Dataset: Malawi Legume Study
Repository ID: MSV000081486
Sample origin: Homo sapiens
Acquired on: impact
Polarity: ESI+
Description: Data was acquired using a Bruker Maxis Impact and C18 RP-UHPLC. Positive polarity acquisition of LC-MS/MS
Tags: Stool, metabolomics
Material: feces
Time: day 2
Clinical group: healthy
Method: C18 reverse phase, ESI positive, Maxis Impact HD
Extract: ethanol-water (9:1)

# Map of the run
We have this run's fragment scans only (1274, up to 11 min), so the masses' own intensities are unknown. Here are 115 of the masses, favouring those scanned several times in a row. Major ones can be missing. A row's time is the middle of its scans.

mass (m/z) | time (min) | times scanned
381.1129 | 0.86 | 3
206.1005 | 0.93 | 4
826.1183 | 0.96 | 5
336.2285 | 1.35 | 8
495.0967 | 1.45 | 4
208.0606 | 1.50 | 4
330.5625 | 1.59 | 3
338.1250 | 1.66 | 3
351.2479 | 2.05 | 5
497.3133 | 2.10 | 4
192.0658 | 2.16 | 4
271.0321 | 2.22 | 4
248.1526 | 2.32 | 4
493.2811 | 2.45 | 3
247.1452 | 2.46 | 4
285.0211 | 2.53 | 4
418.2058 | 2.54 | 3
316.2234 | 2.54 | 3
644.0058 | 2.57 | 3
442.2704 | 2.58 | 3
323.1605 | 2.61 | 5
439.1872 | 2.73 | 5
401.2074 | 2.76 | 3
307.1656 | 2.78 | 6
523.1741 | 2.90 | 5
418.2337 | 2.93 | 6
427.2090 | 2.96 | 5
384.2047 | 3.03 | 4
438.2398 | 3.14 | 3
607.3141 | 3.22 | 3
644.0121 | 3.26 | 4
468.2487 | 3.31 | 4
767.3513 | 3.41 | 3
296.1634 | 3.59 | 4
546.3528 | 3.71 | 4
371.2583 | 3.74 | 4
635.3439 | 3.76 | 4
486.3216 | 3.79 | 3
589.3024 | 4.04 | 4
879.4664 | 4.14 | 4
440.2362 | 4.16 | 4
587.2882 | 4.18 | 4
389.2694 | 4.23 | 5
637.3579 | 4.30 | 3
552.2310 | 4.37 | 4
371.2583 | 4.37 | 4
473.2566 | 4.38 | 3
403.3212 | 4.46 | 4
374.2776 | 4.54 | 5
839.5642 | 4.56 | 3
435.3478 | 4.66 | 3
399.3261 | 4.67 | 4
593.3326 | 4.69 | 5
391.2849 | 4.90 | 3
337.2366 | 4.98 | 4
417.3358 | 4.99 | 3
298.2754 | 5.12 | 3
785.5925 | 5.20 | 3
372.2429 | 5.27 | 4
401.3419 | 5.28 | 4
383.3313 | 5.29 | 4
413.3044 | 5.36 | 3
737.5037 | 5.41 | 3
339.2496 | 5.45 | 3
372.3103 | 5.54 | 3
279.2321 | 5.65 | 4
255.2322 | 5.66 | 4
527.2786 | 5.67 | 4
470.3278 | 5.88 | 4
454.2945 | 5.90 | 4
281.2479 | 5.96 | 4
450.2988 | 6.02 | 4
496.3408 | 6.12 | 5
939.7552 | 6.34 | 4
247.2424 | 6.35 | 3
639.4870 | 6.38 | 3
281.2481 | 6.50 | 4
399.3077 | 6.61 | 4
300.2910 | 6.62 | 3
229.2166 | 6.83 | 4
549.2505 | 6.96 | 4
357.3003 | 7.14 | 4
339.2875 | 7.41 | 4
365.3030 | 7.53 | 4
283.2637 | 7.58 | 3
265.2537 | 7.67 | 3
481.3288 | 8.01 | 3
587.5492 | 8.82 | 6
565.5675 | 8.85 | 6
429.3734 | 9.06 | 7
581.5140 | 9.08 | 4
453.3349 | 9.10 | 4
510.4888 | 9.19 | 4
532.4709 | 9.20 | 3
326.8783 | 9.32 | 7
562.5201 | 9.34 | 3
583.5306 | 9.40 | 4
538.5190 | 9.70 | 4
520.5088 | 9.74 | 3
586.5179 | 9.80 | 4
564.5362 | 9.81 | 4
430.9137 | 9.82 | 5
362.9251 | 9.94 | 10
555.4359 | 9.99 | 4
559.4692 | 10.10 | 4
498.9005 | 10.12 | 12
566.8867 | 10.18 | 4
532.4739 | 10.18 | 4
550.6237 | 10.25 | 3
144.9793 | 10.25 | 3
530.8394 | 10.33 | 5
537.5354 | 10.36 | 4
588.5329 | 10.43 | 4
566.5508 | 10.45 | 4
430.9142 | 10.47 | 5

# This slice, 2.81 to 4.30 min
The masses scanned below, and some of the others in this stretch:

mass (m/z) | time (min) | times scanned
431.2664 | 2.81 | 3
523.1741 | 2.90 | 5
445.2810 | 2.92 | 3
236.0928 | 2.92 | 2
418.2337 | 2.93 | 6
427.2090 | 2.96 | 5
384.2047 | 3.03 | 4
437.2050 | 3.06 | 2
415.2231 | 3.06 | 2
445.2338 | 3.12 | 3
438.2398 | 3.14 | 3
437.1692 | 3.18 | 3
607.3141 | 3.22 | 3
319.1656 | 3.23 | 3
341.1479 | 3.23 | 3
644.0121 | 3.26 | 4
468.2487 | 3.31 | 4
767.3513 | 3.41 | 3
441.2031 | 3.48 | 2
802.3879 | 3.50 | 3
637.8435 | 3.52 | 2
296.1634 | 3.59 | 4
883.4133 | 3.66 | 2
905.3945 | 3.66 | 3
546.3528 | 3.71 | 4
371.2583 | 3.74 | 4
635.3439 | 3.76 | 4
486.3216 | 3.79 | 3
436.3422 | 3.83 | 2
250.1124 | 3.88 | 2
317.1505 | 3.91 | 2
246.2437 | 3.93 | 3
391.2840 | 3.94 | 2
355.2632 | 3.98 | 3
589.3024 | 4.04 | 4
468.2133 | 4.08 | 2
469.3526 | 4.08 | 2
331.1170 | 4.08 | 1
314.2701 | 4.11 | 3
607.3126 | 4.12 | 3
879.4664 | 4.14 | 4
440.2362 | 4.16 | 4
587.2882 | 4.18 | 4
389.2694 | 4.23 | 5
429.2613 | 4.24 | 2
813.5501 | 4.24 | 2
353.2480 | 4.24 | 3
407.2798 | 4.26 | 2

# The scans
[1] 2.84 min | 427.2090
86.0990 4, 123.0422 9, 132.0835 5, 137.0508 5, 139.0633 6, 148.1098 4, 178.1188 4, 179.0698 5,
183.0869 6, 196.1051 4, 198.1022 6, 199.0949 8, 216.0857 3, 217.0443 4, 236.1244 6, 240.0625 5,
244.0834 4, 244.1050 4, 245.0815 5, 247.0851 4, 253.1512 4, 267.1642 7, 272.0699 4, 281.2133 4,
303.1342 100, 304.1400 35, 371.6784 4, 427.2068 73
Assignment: Tentative composition C21H27N6O4+. Confidence 0.66.
Annotated peaks:
- 427.2068 precursor
- 303.1342 C16H19N2O4+
- 245.0815 C14H13O4+
- 244.0834 C11H10N5O2+
- 198.1022 C12H12N3+
- 183.0869 C7H11N4O2+
- 179.0698 C10H11O3+
- 178.1188 C6H16N3O3+

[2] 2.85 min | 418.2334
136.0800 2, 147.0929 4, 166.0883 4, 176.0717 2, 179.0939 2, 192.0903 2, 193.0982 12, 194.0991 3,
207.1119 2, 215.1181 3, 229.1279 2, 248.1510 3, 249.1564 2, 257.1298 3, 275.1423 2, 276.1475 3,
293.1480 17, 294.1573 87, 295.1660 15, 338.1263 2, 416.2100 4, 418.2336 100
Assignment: Tentative composition C23H28N7O+. This scan alone may not settle the call.

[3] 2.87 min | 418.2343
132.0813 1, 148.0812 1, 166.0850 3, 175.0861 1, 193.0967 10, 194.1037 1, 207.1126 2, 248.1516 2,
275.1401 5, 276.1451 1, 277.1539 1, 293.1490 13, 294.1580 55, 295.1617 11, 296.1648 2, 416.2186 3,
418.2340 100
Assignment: Tentative composition C23H28N7O+. This scan alone may not settle the call. Confidence 0.73.
Annotated peaks:
- 418.2340 precursor
- 294.1580 C16H18N6+•
Candidates for C23H27N7O [M+H]+, with the chance of each:
- O=C1NCC2(CCCC2)n2c1cc1cnc(Nc3ccc(N4CCCCC4)cn3)nc12: 0.13
- [C-]#[N+]c1c(C2CCNCC2)cc(Nc2cc(C)[nH]n2)nc1NCCOc1ccccc1: 0.05
- something else: 0.82

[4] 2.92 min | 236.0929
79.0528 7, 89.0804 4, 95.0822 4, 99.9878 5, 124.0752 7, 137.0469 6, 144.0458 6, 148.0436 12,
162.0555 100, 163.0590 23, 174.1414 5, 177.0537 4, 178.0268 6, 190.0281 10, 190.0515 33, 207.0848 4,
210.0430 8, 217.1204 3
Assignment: C12H14NO4+; most likely C12H13NO4 as [M+H]+. No structure assigned. This scan alone may not settle the call. Confidence 0.87.
Annotated peaks:
- 162.0555 C9H8NO2+ (C3H6O2 lost)
- 124.0752 C7H10NO+

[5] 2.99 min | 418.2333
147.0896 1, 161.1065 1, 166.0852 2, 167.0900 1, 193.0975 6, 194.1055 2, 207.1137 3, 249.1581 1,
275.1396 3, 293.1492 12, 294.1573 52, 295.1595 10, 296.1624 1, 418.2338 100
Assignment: Tentative composition C23H28N7O+. This scan alone may not settle the call. Confidence 0.73.
Annotated peaks:
- 418.2338 precursor
- 294.1573 C16H18N6+•
Candidates for C23H27N7O [M+H]+, with the chance of each:
- O=C1NCC2(CCCC2)n2c1cc1cnc(Nc3ccc(N4CCCCC4)cn3)nc12: 0.13
- [C-]#[N+]c1c(C2CCNCC2)cc(Nc2cc(C)[nH]n2)nc1NCCOc1ccccc1: 0.05
- something else: 0.82

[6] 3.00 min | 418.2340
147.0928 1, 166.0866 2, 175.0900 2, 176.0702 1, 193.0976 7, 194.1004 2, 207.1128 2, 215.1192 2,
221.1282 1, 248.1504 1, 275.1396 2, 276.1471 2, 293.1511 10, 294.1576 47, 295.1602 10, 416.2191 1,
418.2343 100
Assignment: C23H28N7O+; most likely C23H27N7O as [M+H]+. No structure assigned. This scan alone may not settle the call. Confidence 0.70.
Annotated peaks:
- 418.2343 precursor
- 294.1576 C16H18N6+•
- 293.1511 C16H17N6+
Candidates for C23H27N7O [M+H]+, with the chance of each:
- O=C1NCC2(CCCC2)n2c1cc1cnc(Nc3ccc(N4CCCCC4)cn3)nc12: 0.13
- [C-]#[N+]c1c(C2CCNCC2)cc(Nc2cc(C)[nH]n2)nc1NCCOc1ccccc1: 0.05
- something else: 0.82

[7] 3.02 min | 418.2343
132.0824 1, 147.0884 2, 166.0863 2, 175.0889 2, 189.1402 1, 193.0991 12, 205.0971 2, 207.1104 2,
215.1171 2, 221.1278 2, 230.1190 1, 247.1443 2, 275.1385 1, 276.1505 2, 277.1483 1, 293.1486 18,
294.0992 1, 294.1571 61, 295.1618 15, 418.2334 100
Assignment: Tentative composition C23H28N7O+. This scan alone may not settle the call.

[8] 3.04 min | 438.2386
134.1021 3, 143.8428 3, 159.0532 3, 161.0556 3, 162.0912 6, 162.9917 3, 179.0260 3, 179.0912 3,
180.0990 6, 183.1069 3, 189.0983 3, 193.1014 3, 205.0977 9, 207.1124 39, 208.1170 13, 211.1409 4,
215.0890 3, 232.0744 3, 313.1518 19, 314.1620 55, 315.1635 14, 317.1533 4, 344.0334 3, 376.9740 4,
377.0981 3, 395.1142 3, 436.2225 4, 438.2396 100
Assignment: Tentatively Dicoumaroyl Spermidine, O=C(C=Cc1ccc(O)cc1)NCCCCNCCCNC(=O)C=Cc1ccc(O)cc1 (C25H31N3O4, [M+H]+). This scan alone may not settle the call. Confidence 0.64.
Annotated peaks:
- 438.2396 precursor
- 317.1533 C22H21O2+
- 314.1620 C18H22N2O3+•
- 207.1124 C11H15N2O2+
- 205.0977 C11H13N2O2+
- 193.1014 C15H13+
- 162.0912 C10H12NO+
- 161.0556 C5H9N2O4+
Candidates for C25H31N3O4 [M+H]+, with the chance of each:
- Dicoumaroyl Spermidine, O=C(C=Cc1ccc(O)cc1)NCCCCNCCCNC(=O)C=Cc1ccc(O)cc1: 0.64
- something else: 0.36

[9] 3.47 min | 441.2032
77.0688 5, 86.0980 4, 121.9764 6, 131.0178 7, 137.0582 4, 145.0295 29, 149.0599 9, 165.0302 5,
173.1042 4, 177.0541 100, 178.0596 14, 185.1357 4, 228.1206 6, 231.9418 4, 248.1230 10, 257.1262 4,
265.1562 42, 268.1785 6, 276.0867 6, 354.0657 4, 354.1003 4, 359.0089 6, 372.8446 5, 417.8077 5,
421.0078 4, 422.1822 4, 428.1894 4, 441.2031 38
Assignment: Likely Diferuloyl putrescine, COc1cc(C=CC(=O)NCCCCNC(=O)C=Cc2ccc(O)c(OC)c2)ccc1O or a close isomer (C24H28N2O6, [M+H]+). Confidence 0.74.
Annotated peaks:
- 441.2031 precursor
- 276.0867 C14H14NO5+
- 177.0541 C10H9O3+
- 165.0302 C7H5N2O3+
- 149.0599 C9H9O2+
Candidates for C24H28N2O6 [M+H]+, with the chance of each:
- Diferuloyl putrescine, COc1cc(C=CC(=O)NCCCCNC(=O)C=Cc2ccc(O)c(OC)c2)ccc1O: 0.45
- COc1ccc(C=CC(=O)NCCCCNC(=O)C=Cc2ccc(OC)c(O)c2)cc1O: 0.13
- COc1cc(C=CC(=O)NCCCCNC(=O)C=Cc2cccc(O)c2OC)ccc1O: 0.03
- something else: 0.39

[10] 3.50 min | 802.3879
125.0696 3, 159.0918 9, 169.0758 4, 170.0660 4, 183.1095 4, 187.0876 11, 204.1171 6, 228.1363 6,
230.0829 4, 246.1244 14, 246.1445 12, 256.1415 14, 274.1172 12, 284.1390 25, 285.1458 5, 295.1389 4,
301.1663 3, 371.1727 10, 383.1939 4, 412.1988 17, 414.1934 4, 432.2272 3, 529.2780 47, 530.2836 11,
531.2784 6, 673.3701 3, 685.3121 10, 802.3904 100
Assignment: C40H52N9O9+; most likely C40H51N9O9 as [M+H]+. No structure assigned. This scan alone may not settle the call. Confidence 0.86.
Annotated peaks:
- 802.3904 precursor
- 673.3701 C37H49N6O6+
- 432.2272 C26H30N3O3+
- 383.1939 C18H23N8O2+
- 371.1727 C20H19N8+
- 301.1663 C16H21N4O2+
- 285.1458 C14H17N6O+
- 284.1390 C16H18N3O2+
- 274.1172 C12H14N6O2+•
- 256.1415 C12H20N2O4+•
- 246.1445 C10H20N3O4+
- 246.1244 C13H16N3O2+
- 170.0660 C4H12NO6+
- 169.0758 C11H9N2+
- 159.0918 C10H11N2+
Candidates for C40H51N9O9 [M+H]+, with the chance of each:
- CC(C)C(NC(=O)C(CCC(N)=O)NC(=O)C(Cc1c[nH]c2ccccc12)NC(=O)C1CCCN1C(=O)C(Cc1c[nH]c2ccccc12)NC(=O)C(N)CO)C(=O)O (in silico): 0.14
- something else: 0.86

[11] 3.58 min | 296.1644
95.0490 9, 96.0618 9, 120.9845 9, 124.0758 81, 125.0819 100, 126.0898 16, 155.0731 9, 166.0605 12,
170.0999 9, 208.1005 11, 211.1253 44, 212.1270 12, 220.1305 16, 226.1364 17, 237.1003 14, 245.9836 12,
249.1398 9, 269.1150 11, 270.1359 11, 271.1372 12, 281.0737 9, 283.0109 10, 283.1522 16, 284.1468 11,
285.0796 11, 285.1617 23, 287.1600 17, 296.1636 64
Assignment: Tentative composition C19H22NO2+. This scan alone may not settle the call. Much of the strong signal is not assigned to this ion.

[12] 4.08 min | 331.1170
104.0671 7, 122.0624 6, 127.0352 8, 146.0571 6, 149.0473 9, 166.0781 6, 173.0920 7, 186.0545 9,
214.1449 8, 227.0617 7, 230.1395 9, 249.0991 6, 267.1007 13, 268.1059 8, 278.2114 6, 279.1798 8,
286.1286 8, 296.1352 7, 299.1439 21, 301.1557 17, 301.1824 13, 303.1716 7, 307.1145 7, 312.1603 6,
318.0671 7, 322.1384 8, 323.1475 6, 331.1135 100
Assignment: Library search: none. No confident formula. Neutral losses: CH2O2 + H2O to 267.1007. Small ions: 173.0920 C7H13N2O3+.

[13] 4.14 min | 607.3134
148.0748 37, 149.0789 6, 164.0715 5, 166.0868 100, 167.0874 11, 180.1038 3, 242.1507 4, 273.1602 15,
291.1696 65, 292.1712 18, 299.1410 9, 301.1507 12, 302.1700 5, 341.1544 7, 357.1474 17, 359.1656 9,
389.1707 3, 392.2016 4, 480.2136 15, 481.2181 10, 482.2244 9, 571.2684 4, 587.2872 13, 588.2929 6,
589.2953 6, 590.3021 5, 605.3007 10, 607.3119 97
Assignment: C33H43N4O7+; most likely C33H42N4O7 as [M+H]+. No structure assigned. Confidence 0.74.
Annotated peaks:
- 607.3119 precursor
- 480.2136 C26H30N3O6+
- 357.1474 C24H21O3+
- 341.1544 C24H21O2+
- 302.1700 C13H24N3O5+
- 301.1507 C12H21N4O5+
- 291.1696 C16H23N2O3+
- 273.1602 C16H21N2O2+
- 166.0868 C9H12NO2+
- 148.0748 C9H10NO+

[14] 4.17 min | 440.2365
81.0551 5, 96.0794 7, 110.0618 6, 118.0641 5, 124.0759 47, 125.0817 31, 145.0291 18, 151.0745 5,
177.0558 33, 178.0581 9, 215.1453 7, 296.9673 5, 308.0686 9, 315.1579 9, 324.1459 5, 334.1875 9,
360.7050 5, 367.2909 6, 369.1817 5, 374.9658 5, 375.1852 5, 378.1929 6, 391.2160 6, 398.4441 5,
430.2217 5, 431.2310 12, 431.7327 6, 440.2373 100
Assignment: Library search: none. No confident formula. Small ions: 125.0817 C5H9N4+, 124.0759 C7H10NO+.

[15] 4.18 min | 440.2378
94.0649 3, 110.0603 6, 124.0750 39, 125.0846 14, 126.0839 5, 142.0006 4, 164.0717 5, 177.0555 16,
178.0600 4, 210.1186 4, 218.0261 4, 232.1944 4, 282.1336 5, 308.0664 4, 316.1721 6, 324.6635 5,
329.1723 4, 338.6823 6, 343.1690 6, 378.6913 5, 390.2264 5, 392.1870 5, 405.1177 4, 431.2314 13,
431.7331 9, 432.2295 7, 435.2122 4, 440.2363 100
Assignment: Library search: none. No confident formula. Small ions: 110.0603 C6H8NO+, 94.0649 C6H8N+.

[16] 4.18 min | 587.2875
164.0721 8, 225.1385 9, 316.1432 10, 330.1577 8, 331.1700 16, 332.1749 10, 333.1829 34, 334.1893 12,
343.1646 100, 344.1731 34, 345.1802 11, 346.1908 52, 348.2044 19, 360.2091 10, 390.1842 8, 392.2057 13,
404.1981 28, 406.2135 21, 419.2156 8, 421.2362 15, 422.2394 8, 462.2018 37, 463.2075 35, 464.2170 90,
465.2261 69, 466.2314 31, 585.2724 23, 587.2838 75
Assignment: C33H39N4O6+; most likely C33H38N4O6 as [M+H]+. No structure assigned. Confidence 0.89. Likely class: Tetrapyrroles and derivatives. This scan alone may not settle the call.
Annotated peaks:
- 587.2838 precursor
- 465.2261 C28H33O6+
- 464.2170 C26H30N3O5+
- 462.2018 C26H28N3O5+
- 421.2362 C27H33O4+
- 419.2156 C22H31N2O6+
- 392.2057 C21H30NO6+
- 390.1842 C28H24NO+
- 360.2091 C25H28O2+•
- 348.2044 C19H28N2O4+•
- 346.1908 C22H24N3O+
- 345.1802 C19H25N2O4+
- 344.1731 C19H24N2O4+•
- 343.1646 C19H23N2O4+
- 334.1893 C18H26N2O4+•
- 333.1829 C21H23N3O+•
- 332.1749 C21H22N3O+
- 331.1700 C23H23O2+
- 316.1432 C20H18N3O+
- 225.1385 C15H17N2+
Candidates for C33H38N4O6 [M+H]+, with the chance of each:
- C=CC1=C(C)C(Cc2[nH]c(C=c3[nH]c(=CC4=NC(=O)C(C)C4=CC)c(C)c3CCC(=O)O)c(CCC(=O)O)c2C)NC1=O: 0.38
- something else: 0.62

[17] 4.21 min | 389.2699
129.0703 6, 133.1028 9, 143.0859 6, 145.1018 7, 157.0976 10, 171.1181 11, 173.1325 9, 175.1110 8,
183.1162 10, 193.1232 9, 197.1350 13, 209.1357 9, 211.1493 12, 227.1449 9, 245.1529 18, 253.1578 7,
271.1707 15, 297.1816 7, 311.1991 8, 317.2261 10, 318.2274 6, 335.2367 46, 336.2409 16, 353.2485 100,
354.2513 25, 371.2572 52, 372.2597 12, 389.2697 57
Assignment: Ion formula C24H37O4+; adduct and structure open. This scan alone may not settle the call. Confidence 0.96.
Annotated peaks:
- 389.2697 precursor
- 371.2572 C24H35O3+ (H2O lost)
- 353.2485 C24H33O2+ (2 H2O lost)
- 335.2367 C24H31O+ (3 H2O lost)
- 317.2261 C24H29+
- 311.1991 C21H27O2+
- 245.1529 C16H21O2+
- 183.1162 C14H15+
- 175.1110 C12H15O+
- 173.1325 C13H17+
- 145.1018 C11H13+
- 143.0859 C11H11+
- 129.0703 C10H9+

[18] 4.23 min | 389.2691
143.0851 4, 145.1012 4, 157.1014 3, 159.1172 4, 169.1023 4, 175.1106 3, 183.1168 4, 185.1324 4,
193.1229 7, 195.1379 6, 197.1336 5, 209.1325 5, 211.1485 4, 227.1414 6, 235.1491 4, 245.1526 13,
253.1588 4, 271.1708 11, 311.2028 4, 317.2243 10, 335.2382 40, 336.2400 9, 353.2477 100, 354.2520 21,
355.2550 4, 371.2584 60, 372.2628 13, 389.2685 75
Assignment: [M+H-H2O]+ of C24H38O5, probably 7-Ketodeoxycholic acid, CC(CCC(=O)O)C1CCC2C3C(=O)CC4CC(O)CCC4(C)C3CC(O)C12C. Confidence 0.72.
Annotated peaks:
- 389.2685 precursor
- 371.2584 C24H35O3+ (H2O lost)
- 353.2477 C24H33O2+ (2 H2O lost)
- 245.1526 C16H21O2+
- 211.1485 C16H19+
- 209.1325 C16H17+
- 195.1379 C12H19O2+
- 193.1229 C12H17O2+
- 185.1324 C14H17+
- 183.1168 C14H15+
Candidates, with the chance of each:
- 7-Ketodeoxycholic acid, CC(CCC(=O)O)C1CCC2C3C(=O)CC4CC(O)CCC4(C)C3CC(O)C12C as [M+H-H2O]+: 0.72
- CC(CCC(=O)O)C1CCC2C3=CCC4CC(O)CCC4(C)C3=CC(O)C21C as [M+H]+: 0.04
- something else: 0.24

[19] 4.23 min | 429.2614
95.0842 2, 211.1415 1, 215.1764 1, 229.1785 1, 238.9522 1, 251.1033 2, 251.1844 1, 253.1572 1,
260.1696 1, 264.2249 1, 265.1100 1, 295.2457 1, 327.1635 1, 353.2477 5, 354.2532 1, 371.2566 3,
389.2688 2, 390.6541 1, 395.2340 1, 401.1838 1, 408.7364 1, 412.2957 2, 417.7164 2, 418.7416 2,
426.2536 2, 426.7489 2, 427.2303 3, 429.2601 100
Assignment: Appears at about the same time as scan 18, and together they fit one molecule, C24H38O5, as [M+H-H2O]+ there and [M+Na]+ here. That would make the ion C24H38NaO5+.

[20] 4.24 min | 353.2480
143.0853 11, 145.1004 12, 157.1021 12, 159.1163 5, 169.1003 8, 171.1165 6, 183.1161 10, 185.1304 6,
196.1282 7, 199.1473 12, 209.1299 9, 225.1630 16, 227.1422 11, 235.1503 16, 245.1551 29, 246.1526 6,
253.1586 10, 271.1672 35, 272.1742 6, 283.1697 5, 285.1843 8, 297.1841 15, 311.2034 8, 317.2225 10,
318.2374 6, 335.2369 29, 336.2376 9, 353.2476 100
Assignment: Ion formula C24H33O2+; adduct and structure open. May be an in-source fragment. Confidence 1.00.
Annotated peaks:
- 353.2476 precursor
- 335.2369 C24H31O+ (H2O lost)
- 297.1841 C20H25O2+ (C4H8 lost)
- 285.1843 C19H25O2+ (C5H8 lost)
- 283.1697 C19H23O2+ (C5H10 lost)
- 253.1586 C18H21O+
- 227.1422 C16H19O+
- 225.1630 C17H21+
- 199.1473 C15H19+
- 183.1161 C14H15+
- 171.1165 C13H15+
- 169.1003 C13H13+
- 159.1163 C12H15+
- 145.1004 C11H13+
- 143.0853 C11H11+

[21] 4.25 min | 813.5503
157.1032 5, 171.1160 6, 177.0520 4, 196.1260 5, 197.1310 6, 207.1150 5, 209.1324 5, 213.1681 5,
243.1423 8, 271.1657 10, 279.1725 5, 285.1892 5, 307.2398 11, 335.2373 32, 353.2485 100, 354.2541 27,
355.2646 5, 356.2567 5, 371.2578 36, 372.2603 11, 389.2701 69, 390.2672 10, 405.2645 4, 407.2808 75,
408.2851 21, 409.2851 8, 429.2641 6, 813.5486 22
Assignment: Elutes with scan 18, and the two masses fit one molecule, C24H38O5, as [M+H-H2O]+ there and [2M+H]+ here. The ion is then C48H77O10+.

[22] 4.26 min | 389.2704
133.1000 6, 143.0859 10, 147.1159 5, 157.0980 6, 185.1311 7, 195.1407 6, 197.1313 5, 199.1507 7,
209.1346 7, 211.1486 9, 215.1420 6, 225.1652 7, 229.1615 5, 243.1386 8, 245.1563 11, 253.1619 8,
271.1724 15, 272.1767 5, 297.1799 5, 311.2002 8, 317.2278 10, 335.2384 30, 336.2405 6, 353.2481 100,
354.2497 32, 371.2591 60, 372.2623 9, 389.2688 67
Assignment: Tentatively 3-alpha-7-beta-12-keto, CC(CCC(=O)O)C1CCC2C3C(O)CC4CC(O)CCC4(C)C3CC(=O)C12C (C24H38O5, [M+H-H2O]+). This scan alone may not settle the call. Confidence 0.61.
Annotated peaks:
- 389.2688 precursor
- 371.2591 C24H35O3+ (H2O lost)
- 353.2481 C24H33O2+ (2 H2O lost)
- 311.2002 C21H27O2+
- 243.1386 C16H19O2+
- 215.1420 C15H19O+
- 211.1486 C16H19+
- 147.1159 C11H15+
- 143.0859 C11H11+
Candidates, with the chance of each:
- 3-alpha-7-beta-12-keto, CC(CCC(=O)O)C1CCC2C3C(O)CC4CC(O)CCC4(C)C3CC(=O)C12C as [M+H-H2O]+: 0.61
- 3alpha-Hydroxy-12-oxo-5beta-chol-7-en-24-oic Acid, CC(CCC(=O)O)C1CCC2C3=CCC4CC(O)CCC4(C)C3CC(=O)C21C as [M+H]+: 0.21
- something else: 0.18

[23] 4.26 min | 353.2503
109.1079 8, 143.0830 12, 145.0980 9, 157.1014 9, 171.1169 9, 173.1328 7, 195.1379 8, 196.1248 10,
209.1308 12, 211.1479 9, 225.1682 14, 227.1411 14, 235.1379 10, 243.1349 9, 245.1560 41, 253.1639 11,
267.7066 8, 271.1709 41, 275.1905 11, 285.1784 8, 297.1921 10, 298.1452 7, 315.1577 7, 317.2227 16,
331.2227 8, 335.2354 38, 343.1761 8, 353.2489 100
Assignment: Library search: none. No confident formula.

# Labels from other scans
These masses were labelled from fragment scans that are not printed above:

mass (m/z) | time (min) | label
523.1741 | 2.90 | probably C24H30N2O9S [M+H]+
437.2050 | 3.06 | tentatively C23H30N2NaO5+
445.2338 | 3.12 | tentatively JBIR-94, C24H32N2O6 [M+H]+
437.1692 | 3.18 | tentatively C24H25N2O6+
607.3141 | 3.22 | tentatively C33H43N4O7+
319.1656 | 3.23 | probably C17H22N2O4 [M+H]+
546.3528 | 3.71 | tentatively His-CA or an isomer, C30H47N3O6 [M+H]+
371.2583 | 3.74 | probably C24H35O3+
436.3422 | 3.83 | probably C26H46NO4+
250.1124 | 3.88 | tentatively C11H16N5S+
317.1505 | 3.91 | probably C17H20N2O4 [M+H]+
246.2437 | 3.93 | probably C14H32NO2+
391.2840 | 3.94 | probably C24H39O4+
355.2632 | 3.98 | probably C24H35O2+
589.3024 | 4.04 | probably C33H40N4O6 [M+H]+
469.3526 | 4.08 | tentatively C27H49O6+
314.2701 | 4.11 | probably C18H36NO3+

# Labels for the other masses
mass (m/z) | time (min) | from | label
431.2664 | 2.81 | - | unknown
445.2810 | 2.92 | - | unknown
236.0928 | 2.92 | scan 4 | probably C12H13NO4 [M+H]+
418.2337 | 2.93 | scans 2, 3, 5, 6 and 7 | probably C23H27N7O [M+H]+
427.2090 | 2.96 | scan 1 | tentatively C21H27N6O4+
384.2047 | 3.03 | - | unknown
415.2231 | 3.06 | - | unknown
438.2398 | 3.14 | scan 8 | tentatively Dicoumaroyl Spermidine, C25H31N3O4 [M+H]+
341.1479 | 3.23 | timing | probably [M+Na]+ of the molecule that gives 319.1656 (C17H22N2O4)
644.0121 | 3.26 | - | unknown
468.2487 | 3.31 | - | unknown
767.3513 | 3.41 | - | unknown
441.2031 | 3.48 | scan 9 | likely Diferuloyl putrescine or an isomer, C24H28N2O6 [M+H]+
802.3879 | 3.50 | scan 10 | probably C40H51N9O9 [M+H]+
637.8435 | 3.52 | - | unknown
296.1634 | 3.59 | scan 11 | tentatively C19H22NO2+ (the spectrum may be mixed)
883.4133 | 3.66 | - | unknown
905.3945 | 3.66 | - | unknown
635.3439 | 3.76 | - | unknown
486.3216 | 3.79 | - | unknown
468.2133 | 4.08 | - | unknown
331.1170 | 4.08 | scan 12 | unknown
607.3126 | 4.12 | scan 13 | probably C33H42N4O7 [M+H]+
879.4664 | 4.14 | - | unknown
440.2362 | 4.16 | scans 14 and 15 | unknown
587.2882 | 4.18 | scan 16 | probably C33H38N4O6 [M+H]+
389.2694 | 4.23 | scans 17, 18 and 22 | likely 7-Ketodeoxycholic acid, C24H38O5 [M+H-H2O]+
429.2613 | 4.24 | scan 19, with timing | probably [M+Na]+ of the molecule that gives 389.2694 (likely 7-Ketodeoxycholic acid)
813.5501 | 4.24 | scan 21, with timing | probably [2M+H]+ of the molecule that gives 389.2694 (likely 7-Ketodeoxycholic acid)
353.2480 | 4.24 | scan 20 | C24H33O2+
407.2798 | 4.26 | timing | probably [M+H]+ of the molecule that gives 389.2694 (likely 7-Ketodeoxycholic acid)

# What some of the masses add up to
- At 3.23 min, 2 masses probably come from one molecule, C17H22N2O4: 319.1656 [M+H]+ and 341.1479 [M+Na]+.
- At 4.23 min, 4 masses probably come from one molecule, likely 7-Ketodeoxycholic acid (C24H38O5): 389.2694 [M+H-H2O]+, 407.2798 [M+H]+, 429.2613 [M+Na]+ and 813.5501 [2M+H]+.